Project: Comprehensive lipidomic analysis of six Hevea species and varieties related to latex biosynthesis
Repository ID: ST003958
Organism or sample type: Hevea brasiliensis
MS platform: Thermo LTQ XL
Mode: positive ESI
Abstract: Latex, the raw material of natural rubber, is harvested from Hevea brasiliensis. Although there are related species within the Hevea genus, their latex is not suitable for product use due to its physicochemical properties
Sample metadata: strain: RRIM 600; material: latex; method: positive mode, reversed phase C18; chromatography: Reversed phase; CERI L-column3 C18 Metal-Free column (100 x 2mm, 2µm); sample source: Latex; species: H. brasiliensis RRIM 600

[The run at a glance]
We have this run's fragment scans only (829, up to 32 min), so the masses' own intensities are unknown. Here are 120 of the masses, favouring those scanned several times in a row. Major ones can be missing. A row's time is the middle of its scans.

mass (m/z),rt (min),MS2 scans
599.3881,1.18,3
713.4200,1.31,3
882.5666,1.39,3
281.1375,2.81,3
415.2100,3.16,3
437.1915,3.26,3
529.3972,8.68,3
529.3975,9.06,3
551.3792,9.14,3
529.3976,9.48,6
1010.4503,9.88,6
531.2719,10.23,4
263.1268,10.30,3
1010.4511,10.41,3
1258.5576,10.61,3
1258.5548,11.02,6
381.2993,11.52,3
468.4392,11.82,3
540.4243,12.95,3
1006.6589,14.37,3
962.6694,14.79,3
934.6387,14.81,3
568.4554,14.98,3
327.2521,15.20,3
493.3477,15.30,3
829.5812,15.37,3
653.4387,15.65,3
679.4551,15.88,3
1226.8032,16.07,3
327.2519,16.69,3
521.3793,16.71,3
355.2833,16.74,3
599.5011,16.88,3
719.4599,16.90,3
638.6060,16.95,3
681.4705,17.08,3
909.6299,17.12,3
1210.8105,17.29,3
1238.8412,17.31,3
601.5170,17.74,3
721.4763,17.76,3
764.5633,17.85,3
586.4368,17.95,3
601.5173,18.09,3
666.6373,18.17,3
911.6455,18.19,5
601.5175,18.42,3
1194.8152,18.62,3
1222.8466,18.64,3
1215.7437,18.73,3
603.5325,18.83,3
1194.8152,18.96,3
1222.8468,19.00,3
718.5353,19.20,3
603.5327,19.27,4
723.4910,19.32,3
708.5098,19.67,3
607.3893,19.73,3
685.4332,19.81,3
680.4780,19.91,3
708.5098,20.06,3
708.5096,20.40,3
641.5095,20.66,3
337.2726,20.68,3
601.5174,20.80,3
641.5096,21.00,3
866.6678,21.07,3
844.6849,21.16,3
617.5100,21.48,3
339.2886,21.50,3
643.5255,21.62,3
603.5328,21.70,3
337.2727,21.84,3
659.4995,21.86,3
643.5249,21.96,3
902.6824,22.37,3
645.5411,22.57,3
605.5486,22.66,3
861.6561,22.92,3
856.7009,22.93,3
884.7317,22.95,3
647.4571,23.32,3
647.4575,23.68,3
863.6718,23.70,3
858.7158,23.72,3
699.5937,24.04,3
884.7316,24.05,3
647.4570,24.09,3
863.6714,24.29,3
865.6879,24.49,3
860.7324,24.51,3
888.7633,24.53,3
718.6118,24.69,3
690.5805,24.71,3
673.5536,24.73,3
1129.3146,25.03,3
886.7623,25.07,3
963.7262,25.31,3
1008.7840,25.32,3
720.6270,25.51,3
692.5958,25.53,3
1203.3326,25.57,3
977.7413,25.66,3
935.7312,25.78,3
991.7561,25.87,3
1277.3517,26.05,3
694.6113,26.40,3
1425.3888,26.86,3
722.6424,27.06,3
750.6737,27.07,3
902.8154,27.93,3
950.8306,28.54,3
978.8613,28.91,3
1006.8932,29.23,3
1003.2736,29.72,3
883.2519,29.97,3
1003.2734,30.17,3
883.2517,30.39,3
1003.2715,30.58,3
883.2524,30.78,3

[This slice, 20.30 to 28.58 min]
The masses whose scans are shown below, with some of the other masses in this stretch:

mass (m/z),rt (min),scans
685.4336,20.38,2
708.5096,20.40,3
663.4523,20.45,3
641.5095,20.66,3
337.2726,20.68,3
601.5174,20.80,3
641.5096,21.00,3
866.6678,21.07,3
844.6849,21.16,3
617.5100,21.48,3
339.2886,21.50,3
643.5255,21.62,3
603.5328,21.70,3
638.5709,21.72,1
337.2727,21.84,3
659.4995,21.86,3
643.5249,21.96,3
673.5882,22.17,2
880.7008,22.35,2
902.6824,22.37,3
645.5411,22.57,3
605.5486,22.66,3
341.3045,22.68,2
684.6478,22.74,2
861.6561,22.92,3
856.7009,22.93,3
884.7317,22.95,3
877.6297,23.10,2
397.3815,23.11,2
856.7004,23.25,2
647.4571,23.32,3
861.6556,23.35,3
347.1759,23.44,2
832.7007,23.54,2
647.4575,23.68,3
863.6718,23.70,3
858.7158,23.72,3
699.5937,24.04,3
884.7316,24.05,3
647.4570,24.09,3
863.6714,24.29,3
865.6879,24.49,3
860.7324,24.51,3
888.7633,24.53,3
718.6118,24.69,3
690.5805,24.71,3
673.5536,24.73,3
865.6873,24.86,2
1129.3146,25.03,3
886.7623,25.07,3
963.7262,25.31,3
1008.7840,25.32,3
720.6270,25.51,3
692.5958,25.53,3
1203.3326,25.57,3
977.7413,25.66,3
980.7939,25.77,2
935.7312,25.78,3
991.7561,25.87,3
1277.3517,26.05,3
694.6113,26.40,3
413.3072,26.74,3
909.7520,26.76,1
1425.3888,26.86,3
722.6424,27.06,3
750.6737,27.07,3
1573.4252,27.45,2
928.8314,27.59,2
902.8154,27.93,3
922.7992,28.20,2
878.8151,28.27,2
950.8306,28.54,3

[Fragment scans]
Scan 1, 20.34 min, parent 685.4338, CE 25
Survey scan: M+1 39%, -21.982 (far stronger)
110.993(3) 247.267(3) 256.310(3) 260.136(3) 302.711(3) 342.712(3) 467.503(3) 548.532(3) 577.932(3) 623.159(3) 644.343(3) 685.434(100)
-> Ion formula C42H63NaO4P+; adduct and structure open. Another ion of the same compound would help confirm this.

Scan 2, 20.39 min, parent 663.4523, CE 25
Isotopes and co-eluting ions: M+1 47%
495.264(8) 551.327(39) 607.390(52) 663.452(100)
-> [M+H]+ of C42H63O4P, probably Tris(2,4-di-tert-butylphenyl)phosphate, CC(C)(C)c1ccc(OP(=O)(Oc2ccc(C(C)(C)C)cc2C(C)(C)C)Oc2ccc(C(C)(C)C)cc2C(C)(C)C)c(C(C)(C)C)c1. Confidence 0.78. Likely class: Organic phosphoric acids and derivatives.
Structure candidates for C42H63O4P [M+H]+, most likely first: Tris(2,4-di-tert-butylphenyl)phosphate, CC(C)(C)c1ccc(OP(=O)(Oc2ccc(C(C)(C)C)cc2C(C)(C)C)Oc2ccc(C(C)(C)C)cc2C(C)(C)C)c(C(C)(C)C)c1, p=78%; not listed, p=22%

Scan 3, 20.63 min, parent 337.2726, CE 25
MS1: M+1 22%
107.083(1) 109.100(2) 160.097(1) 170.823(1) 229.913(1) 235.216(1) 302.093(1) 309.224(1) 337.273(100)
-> Ion formula C21H37O3+; adduct and structure open. This scan alone may not settle the call.

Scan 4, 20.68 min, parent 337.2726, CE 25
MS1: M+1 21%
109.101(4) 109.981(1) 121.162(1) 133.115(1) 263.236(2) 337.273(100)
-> Ion formula C21H37O3+; adduct and structure open. Confidence 0.92.

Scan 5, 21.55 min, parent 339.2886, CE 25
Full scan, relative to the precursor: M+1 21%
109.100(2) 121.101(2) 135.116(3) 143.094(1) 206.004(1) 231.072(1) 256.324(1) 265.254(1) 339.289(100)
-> Ion formula C21H39O3+; adduct and structure open. Confidence 0.99.

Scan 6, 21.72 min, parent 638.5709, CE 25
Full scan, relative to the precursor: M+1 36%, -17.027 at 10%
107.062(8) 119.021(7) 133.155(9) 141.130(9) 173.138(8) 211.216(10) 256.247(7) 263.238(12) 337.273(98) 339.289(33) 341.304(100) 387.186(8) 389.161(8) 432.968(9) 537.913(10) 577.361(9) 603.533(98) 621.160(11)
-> Assigned ions: 603.533 C39H71O4+, 341.304 C21H41O3+, 337.273 C21H37O3+. Fragments are those of a diacylglycerol. Mass fits DG 18:0_18:2, C39H72O5, as [M+NH4]+.

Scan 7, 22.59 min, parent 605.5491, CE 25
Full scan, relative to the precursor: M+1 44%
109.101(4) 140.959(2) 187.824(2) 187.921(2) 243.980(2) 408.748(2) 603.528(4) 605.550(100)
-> Best ion formula, uncertain: C39H73O4+. This scan alone may not settle the call.

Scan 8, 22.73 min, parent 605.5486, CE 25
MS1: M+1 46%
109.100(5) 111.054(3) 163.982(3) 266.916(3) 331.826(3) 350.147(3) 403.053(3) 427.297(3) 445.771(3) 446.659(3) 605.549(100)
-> Best ion formula, uncertain: C39H73O4+. This scan alone may not settle the call.

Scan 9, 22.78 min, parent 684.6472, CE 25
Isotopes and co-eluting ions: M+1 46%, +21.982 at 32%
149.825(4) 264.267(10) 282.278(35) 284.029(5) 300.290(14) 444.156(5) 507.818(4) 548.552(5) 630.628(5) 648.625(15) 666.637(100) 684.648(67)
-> Neutral losses: 2 H2O to 648.625. Peaks explained: 666.637 C42H84NO4+, 648.625 C42H82NO3+, 282.278 C18H36NO+. Tentatively the lipid Cer 42:0;O4 (C42H85NO5, [M+H]+). Confidence 0.55.

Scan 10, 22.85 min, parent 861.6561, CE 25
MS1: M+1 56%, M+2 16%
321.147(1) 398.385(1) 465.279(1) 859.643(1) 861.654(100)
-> Tentatively CCCCCC=CCC=CCCCCCCCC(=O)OCC1OC(OC2CCC3(C)C(=CCC4C3CCC3(C)C(C(C)CCC(CC)C(C)C)CCC43)C2)C(O)C(O)C1O or a related isomer (C53H90O7, [M+Na]+). Confidence 0.56. Likely class: Steroids and steroid derivatives. Another ion of the same compound would help confirm this.

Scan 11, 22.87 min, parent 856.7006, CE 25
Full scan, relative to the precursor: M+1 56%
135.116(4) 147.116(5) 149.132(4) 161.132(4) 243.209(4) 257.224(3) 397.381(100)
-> Comes out with scan 10, and together they fit one molecule, C53H90O7, as [M+Na]+ there and [M+NH4]+ here. That would make the ion C53H94NO7+.
Structure candidates for C53H90O7 [M+NH4]+, most likely first: CCCCCC=CCC=CCCCCCCCC(=O)OCC1OC(OC2CCC3(C)C(=CCC4C3CCC3(C)C(C(C)CCC(CC)C(C)C)CCC43)C2)C(O)C(O)C1O, p=29%; CCCCCC=CCC=CCCCCCCCC(=O)OC1C(O)C(CO)OC(OC2CCC3(C)C(=CCC4C3CCC3(C)C(C(C)CCC(CC)C(C)C)CCC43)C2)C1O, p=7%; not listed, p=64%

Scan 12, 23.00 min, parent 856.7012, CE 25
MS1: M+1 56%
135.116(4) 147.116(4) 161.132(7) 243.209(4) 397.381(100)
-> Comes out with scan 10, and the two masses fit one molecule, C53H90O7, as [M+Na]+ there and [M+NH4]+ here. The ion is then C53H94NO7+.
Structure candidates for C53H90O7 [M+NH4]+, most likely first: CCCCCC=CCC=CCCCCCCCC(=O)OCC1OC(OC2CCC3(C)C(=CCC4C3CCC3(C)C(C(C)CCC(CC)C(C)C)CCC43)C2)C(O)C(O)C1O, p=29%; CCCCCC=CCC=CCCCCCCCC(=O)OC1C(O)C(CO)OC(OC2CCC3(C)C(=CCC4C3CCC3(C)C(C(C)CCC(CC)C(C)C)CCC43)C2)C1O, p=7%; not listed, p=64%

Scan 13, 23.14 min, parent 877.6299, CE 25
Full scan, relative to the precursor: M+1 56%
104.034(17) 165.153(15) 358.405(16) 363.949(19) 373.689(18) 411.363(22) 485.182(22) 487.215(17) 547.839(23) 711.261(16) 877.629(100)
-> Ion formula C53H90KO7+; adduct and structure open. Another ion of the same compound would help confirm this. Some main peaks are unassigned, so the spectrum may be mixed.

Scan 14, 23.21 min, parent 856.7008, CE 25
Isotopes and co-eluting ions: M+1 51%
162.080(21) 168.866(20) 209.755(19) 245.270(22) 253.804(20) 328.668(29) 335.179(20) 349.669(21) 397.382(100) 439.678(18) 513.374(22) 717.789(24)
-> Tentatively CCCCCC=CCC=CCCCCCCCC(=O)OCC1OC(OC2CCC3(C)C(=CCC4C3CCC3(C)C(C(C)CCC(CC)C(C)C)CCC43)C2)C(O)C(O)C1O or a related isomer (C53H90O7, [M+NH4]+). Some main peaks are unassigned, so the spectrum may be mixed.

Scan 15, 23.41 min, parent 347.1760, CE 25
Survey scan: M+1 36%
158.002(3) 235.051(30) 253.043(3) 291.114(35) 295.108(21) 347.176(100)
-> Ion formula C20H28O3P+; adduct and structure open. May be an in-source fragment. Confidence 0.97.

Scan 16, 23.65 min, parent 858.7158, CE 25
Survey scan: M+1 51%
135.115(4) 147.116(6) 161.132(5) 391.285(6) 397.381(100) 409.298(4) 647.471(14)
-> Assigned product ions: 397.381 C29H49+, 161.132 C12H17+, 147.116 C11H15+. Sitoindoside II, CCCCCCCCC=CCCCCCCCC(=O)OCC1OC(OC2CCC3(C)C(=CCC4C3CCC3(C)C(C(C)CCC(CC)C(C)C)CCC43)C2)C(O)C(O)C1O or a close isomer (C53H92O7, [M+NH4]+). Confidence 0.97. Likely class: Steroids and steroid derivatives.
Structure candidates for C53H92O7 [M+NH4]+, most likely first: Sitoindoside II, CCCCCCCCC=CCCCCCCCC(=O)OCC1OC(OC2CCC3(C)C(=CCC4C3CCC3(C)C(C(C)CCC(CC)C(C)C)CCC43)C2)C(O)C(O)C1O, p=46%; not listed, p=54%

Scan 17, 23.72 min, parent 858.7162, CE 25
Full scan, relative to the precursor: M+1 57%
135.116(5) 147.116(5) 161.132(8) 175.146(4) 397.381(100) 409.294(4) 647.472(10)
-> Sitoindoside II, CCCCCCCCC=CCCCCCCCC(=O)OCC1OC(OC2CCC3(C)C(=CCC4C3CCC3(C)C(C(C)CCC(CC)C(C)C)CCC43)C2)C(O)C(O)C1O or a close isomer (C53H92O7, [M+NH4]+). Confidence 0.95. Likely class: Steroids and steroid derivatives.
Structure candidates for C53H92O7 [M+NH4]+, most likely first: Sitoindoside II, CCCCCCCCC=CCCCCCCCC(=O)OCC1OC(OC2CCC3(C)C(=CCC4C3CCC3(C)C(C(C)CCC(CC)C(C)C)CCC43)C2)C(O)C(O)C1O, p=45%; not listed, p=55%

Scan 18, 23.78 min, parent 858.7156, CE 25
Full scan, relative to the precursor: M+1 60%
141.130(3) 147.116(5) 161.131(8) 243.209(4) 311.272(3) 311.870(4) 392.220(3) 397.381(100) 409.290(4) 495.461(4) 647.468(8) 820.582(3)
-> Sitoindoside II, CCCCCCCCC=CCCCCCCCC(=O)OCC1OC(OC2CCC3(C)C(=CCC4C3CCC3(C)C(C(C)CCC(CC)C(C)C)CCC43)C2)C(O)C(O)C1O or a close isomer (C53H92O7, [M+NH4]+). Confidence 0.95. Likely class: Steroids and steroid derivatives.
Structure candidates for C53H92O7 [M+NH4]+, most likely first: Sitoindoside II, CCCCCCCCC=CCCCCCCCC(=O)OCC1OC(OC2CCC3(C)C(=CCC4C3CCC3(C)C(C(C)CCC(CC)C(C)C)CCC43)C2)C(O)C(O)C1O, p=45%; not listed, p=55%

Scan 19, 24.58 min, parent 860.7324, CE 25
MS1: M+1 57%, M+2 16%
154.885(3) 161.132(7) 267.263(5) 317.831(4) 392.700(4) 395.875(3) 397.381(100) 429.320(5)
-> Fragments: 397.381 C29H49+, 161.132 C12H17+. CCCCCCCCCCCCCCCCCC(=O)OCC1OC(OC2CCC3(C)C(=CCC4C3CCC3(C)C(C(C)CCC(CC)C(C)C)CCC43)C2)C(O)C(O)C1O or a close isomer (C53H94O7, [M+NH4]+). Confidence 0.95. Likely class: Steroids and steroid derivatives.
Structure candidates for C53H94O7 [M+NH4]+, most likely first: CCCCCCCCCCCCCCCCCC(=O)OCC1OC(OC2CCC3(C)C(=CCC4C3CCC3(C)C(C(C)CCC(CC)C(C)C)CCC43)C2)C(O)C(O)C1O, p=17%; CCCCCCCCCCCCCCCCCC(=O)OC1C(CO)OC(OC2CCC3(C)C(=CCC4C3CCC3(C)C(C(C)CCC(CC)C(C)C)CCC43)C2)C(O)C1O (in silico), p=3%; not listed, p=80%

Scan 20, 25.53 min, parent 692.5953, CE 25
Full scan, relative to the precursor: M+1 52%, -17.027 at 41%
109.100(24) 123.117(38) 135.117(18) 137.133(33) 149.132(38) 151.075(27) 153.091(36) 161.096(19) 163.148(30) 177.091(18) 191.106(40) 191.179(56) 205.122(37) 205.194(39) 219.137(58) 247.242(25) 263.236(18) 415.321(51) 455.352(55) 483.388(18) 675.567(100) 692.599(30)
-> Assigned ions: 675.567 C46H75O3+, 219.137 C14H19O2+, 191.179 C14H23+. C46H78NO3+; most likely C46H74O3 as [M+NH4]+. No structure assigned. Confidence 0.91.
Structure candidates for C46H74O3 [M+NH4]+, most likely first: CCCCCCCCC=CCCCCCCCC(=O)Oc1cc2c(c(C)c1C)OC(C)(CCC=C(C)CCC=C(C)CCC=C(C)C)CC2 (in silico), p=17%; CCCCCCCCC=CCCCCCCCC(=O)Oc1cc(C)c2c(c1C)CCC(C)(CCC=C(C)CCC=C(C)CCC=C(C)C)O2 (in silico), p=4%; not listed, p=79%

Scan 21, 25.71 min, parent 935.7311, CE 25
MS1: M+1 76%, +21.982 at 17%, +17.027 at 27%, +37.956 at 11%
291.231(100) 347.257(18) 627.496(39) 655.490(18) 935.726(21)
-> Peaks explained: 627.496 C40H67O5+, 291.231 C19H31O2+. Best ion formula, uncertain: C59H99O8+. Confidence 0.50.

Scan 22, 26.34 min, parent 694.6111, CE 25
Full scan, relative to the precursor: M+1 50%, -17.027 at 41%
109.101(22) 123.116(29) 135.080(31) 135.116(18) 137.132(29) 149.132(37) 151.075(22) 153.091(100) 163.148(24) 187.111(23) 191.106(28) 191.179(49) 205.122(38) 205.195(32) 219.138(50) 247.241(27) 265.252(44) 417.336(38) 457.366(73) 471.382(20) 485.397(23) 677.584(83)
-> C46H80NO3+; most likely C46H76O3 as [M+NH4]+. No structure assigned. Confidence 0.91. Likely class: Prenol lipids.
Structure candidates for C46H76O3 [M+NH4]+, most likely first: CCCCCCCCCCCCCCCCCC(=O)Oc1cc2c(c(C)c1C)OC(C)(CCC=C(C)CCC=C(C)CCC=C(C)C)CC2 (in silico), p=11%; not listed, p=89%

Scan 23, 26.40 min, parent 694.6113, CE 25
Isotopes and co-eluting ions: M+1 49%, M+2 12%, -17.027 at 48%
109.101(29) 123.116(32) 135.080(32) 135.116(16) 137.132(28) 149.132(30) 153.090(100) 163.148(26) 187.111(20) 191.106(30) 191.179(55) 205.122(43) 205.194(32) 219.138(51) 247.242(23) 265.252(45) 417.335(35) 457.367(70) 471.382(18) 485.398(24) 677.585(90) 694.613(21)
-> C46H80NO3+; most likely C46H76O3 as [M+NH4]+. No structure assigned. Confidence 0.91. Likely class: Prenol lipids.
Structure candidates for C46H76O3 [M+NH4]+, most likely first: CCCCCCCCCCCCCCCCCC(=O)Oc1cc2c(c(C)c1C)OC(C)(CCC=C(C)CCC=C(C)CCC=C(C)C)CC2 (in silico), p=11%; not listed, p=89%

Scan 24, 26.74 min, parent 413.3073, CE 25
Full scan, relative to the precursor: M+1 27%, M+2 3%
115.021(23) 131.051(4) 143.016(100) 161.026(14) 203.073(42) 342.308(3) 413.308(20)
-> Best ion formula, uncertain: C24H45O3S+. May be an in-source fragment. Confidence 0.74.

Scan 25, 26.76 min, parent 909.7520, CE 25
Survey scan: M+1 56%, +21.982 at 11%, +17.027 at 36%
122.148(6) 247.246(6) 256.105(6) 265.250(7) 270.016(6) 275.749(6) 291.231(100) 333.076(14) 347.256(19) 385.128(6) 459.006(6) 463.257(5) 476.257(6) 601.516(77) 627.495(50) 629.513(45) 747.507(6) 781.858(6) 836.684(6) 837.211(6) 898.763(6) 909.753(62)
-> Assigned product ions: 629.513 C40H69O5+, 627.495 C40H67O5+, 601.516 C39H69O4+, 291.231 C19H31O2+. C58H101O7+; most likely C58H100O7 as [M+H]+. No structure assigned. Confidence 0.91. Likely class: Glycerolipids.
Structure candidates for C58H100O7 [M+H]+, most likely first: CCCCCC=CCC=CCCCCCCCC(=O)OC(COC(=O)CCCCCCCC=CCCCCCCCC)COC(=O)CCCCCCCCc1oc(CCCCC)cc1C (in silico), p=17%; not listed, p=83%

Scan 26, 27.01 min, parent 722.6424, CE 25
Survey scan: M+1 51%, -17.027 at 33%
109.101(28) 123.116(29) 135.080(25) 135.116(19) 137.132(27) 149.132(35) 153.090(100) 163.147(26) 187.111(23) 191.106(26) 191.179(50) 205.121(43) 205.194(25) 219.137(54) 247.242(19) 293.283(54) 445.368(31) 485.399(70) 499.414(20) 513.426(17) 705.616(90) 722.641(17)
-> C48H84NO3+; most likely C48H80O3 as [M+NH4]+. No structure assigned. Confidence 0.95.

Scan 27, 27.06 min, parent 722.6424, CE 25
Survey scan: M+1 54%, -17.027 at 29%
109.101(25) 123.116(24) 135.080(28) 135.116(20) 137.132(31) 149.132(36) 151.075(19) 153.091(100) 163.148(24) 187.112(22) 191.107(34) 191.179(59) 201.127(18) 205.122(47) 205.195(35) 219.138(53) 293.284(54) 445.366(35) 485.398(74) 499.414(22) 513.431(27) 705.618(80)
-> C48H84NO3+; most likely C48H80O3 as [M+NH4]+. No structure assigned. Confidence 0.95.

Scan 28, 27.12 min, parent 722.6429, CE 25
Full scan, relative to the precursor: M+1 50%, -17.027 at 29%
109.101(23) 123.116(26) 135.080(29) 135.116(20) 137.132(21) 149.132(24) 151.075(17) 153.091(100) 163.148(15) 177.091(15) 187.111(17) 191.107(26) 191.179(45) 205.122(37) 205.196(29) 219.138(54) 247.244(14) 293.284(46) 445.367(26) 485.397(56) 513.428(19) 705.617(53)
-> Peaks explained: 485.397 C32H53O3+, 219.138 C14H19O2+, 153.091 C9H13O2+. C48H84NO3+; most likely C48H80O3 as [M+NH4]+. No structure assigned. Confidence 0.95.

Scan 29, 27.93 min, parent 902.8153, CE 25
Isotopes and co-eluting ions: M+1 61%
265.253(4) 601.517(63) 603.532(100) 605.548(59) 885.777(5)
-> Assigned ions: 605.548 C39H73O4+, 603.532 C39H71O4+, 601.517 C39H69O4+. Level 3: TG 54:3 | C57H104O6 | [M+NH4]+.

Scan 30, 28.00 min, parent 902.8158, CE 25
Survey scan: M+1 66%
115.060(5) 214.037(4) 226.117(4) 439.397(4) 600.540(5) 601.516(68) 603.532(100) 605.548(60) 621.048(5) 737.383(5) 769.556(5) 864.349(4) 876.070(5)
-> Level 3: TG 54:3 | C57H104O6 | [M+NH4]+.

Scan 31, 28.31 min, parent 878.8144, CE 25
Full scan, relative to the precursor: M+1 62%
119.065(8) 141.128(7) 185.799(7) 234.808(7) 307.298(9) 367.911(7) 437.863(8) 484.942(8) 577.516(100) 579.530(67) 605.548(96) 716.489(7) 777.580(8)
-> Fragments: 605.548 C39H73O4+, 577.516 C37H69O4+, 307.298 C21H39O+. Level 3: TG 52:1 | C55H104O6 | [M+NH4]+.

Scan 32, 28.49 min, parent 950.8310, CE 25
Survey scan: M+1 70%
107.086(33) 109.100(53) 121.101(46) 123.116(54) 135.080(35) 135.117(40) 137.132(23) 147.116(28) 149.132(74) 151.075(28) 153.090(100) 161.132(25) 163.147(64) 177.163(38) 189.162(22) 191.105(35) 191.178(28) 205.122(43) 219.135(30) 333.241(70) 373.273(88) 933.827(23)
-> No formula scored well. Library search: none.

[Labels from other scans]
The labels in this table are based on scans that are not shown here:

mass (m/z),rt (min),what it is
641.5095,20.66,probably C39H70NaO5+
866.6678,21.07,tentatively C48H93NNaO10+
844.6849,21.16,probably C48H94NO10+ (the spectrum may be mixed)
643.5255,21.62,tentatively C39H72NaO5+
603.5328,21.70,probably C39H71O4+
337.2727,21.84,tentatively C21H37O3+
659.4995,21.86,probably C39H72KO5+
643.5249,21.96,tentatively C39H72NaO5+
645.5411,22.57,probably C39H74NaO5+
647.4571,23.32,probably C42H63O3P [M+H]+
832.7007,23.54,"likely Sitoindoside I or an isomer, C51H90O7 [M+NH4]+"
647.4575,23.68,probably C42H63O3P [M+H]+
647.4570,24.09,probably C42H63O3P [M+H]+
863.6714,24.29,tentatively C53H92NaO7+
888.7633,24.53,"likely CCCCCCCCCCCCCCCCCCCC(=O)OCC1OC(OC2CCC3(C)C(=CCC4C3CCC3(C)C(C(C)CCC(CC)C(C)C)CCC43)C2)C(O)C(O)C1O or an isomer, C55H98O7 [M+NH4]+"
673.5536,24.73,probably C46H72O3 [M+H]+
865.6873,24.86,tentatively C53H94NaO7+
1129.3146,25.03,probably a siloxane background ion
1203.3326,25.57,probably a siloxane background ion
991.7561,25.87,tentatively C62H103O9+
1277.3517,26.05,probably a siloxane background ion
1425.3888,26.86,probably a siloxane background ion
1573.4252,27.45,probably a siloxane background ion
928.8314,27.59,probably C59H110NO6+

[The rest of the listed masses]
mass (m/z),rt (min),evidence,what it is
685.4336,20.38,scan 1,probably C42H63NaO4P+
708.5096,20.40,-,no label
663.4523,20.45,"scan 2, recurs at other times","likely Tris(2,4-di-tert-butylphenyl)phosphate, C42H63O4P [M+H]+, usually a lab contaminant (perhaps background, or a peak's tail)"
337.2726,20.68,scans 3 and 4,probably C21H37O3+
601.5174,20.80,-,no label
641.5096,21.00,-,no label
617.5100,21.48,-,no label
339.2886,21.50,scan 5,C21H39O3+
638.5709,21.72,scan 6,"DG 18:0_18:2, C39H72O5 [M+NH4]+"
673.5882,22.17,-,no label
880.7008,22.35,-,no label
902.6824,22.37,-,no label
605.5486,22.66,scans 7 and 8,tentatively C39H73O4+
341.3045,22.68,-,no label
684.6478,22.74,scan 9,"tentatively Cer 42:0;O4, C42H85NO5 [M+H]+"
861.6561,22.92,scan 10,"tentatively CCCCCC=CCC=CCCCCCCCC(=O)OCC1OC(OC2CCC3(C)C(=CCC4C3CCC3(C)C(C(C)CCC(CC)C(C)C)CCC43)C2)C(O)C(O)C1O or an isomer, C53H90O7 [M+Na]+"
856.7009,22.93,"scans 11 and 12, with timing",probably [M+NH4]+ of the molecule that gives 861.6561 (C53H90O7)
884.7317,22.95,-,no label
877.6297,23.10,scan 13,probably C53H90KO7+ (the spectrum may be mixed)
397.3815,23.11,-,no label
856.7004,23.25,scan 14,"tentatively CCCCCC=CCC=CCCCCCCCC(=O)OCC1OC(OC2CCC3(C)C(=CCC4C3CCC3(C)C(C(C)CCC(CC)C(C)C)CCC43)C2)C(O)C(O)C1O or an isomer, C53H90O7 [M+NH4]+ (the spectrum may be mixed)"
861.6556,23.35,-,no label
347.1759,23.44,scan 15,probably C20H28O3P+
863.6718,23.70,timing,probably [M+Na]+ of the molecule that gives 858.7158 (Sitoindoside II or an isomer)
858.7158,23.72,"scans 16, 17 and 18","Sitoindoside II or an isomer, C53H92O7 [M+NH4]+"
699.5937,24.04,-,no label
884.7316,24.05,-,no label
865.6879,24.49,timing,probably [M+Na]+ of the molecule that gives 860.7324 (C53H94O7)
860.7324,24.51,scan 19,"CCCCCCCCCCCCCCCCCC(=O)OCC1OC(OC2CCC3(C)C(=CCC4C3CCC3(C)C(C(C)CCC(CC)C(C)C)CCC43)C2)C(O)C(O)C1O or an isomer, C53H94O7 [M+NH4]+"
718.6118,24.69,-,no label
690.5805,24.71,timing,probably [M+NH4]+ of the molecule that gives 673.5536 (C46H72O3)
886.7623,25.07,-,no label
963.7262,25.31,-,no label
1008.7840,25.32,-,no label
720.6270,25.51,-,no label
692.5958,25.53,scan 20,probably C46H74O3 [M+NH4]+
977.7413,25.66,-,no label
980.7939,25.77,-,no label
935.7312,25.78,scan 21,tentatively C59H99O8+
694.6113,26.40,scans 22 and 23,probably C46H76O3 [M+NH4]+
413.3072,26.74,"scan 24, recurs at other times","tentatively C24H45O3S+ (perhaps background, or a peak's tail)"
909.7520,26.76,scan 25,probably C58H100O7 [M+H]+
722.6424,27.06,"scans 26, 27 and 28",probably C48H80O3 [M+NH4]+
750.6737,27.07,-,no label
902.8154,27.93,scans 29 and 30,"TG 54:3, C57H104O6 [M+NH4]+"
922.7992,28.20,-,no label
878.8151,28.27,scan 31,"TG 52:1, C55H104O6 [M+NH4]+"
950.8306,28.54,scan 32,no label

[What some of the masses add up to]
- At 22.92 min, 2 masses probably come from one molecule, tentatively CCCCCC=CCC=CCCCCCCCC(=O)OCC1OC(OC2CCC3(C)C(=CCC4C3CCC3(C)C(C(C)CCC(CC)C(C)C)CCC43)C2)C(O)C(O)C1O or an isomer (C53H90O7): 861.6561 [M+Na]+ and 856.7009 [M+NH4]+.
- At 23.72 min, 2 masses probably come from one molecule, Sitoindoside II or an isomer (C53H92O7): 858.7158 [M+NH4]+ and 863.6718 [M+Na]+.
- At 24.51 min, 2 masses probably come from one molecule, CCCCCCCCCCCCCCCCCC(=O)OCC1OC(OC2CCC3(C)C(=CCC4C3CCC3(C)C(C(C)CCC(CC)C(C)C)CCC43)C2)C(O)C(O)C1O or an isomer (C53H94O7): 860.7324 [M+NH4]+ and 865.6879 [M+Na]+.
- At 24.73 min, 2 masses probably come from one molecule, C46H72O3: 673.5536 [M+H]+ and 690.5805 [M+NH4]+.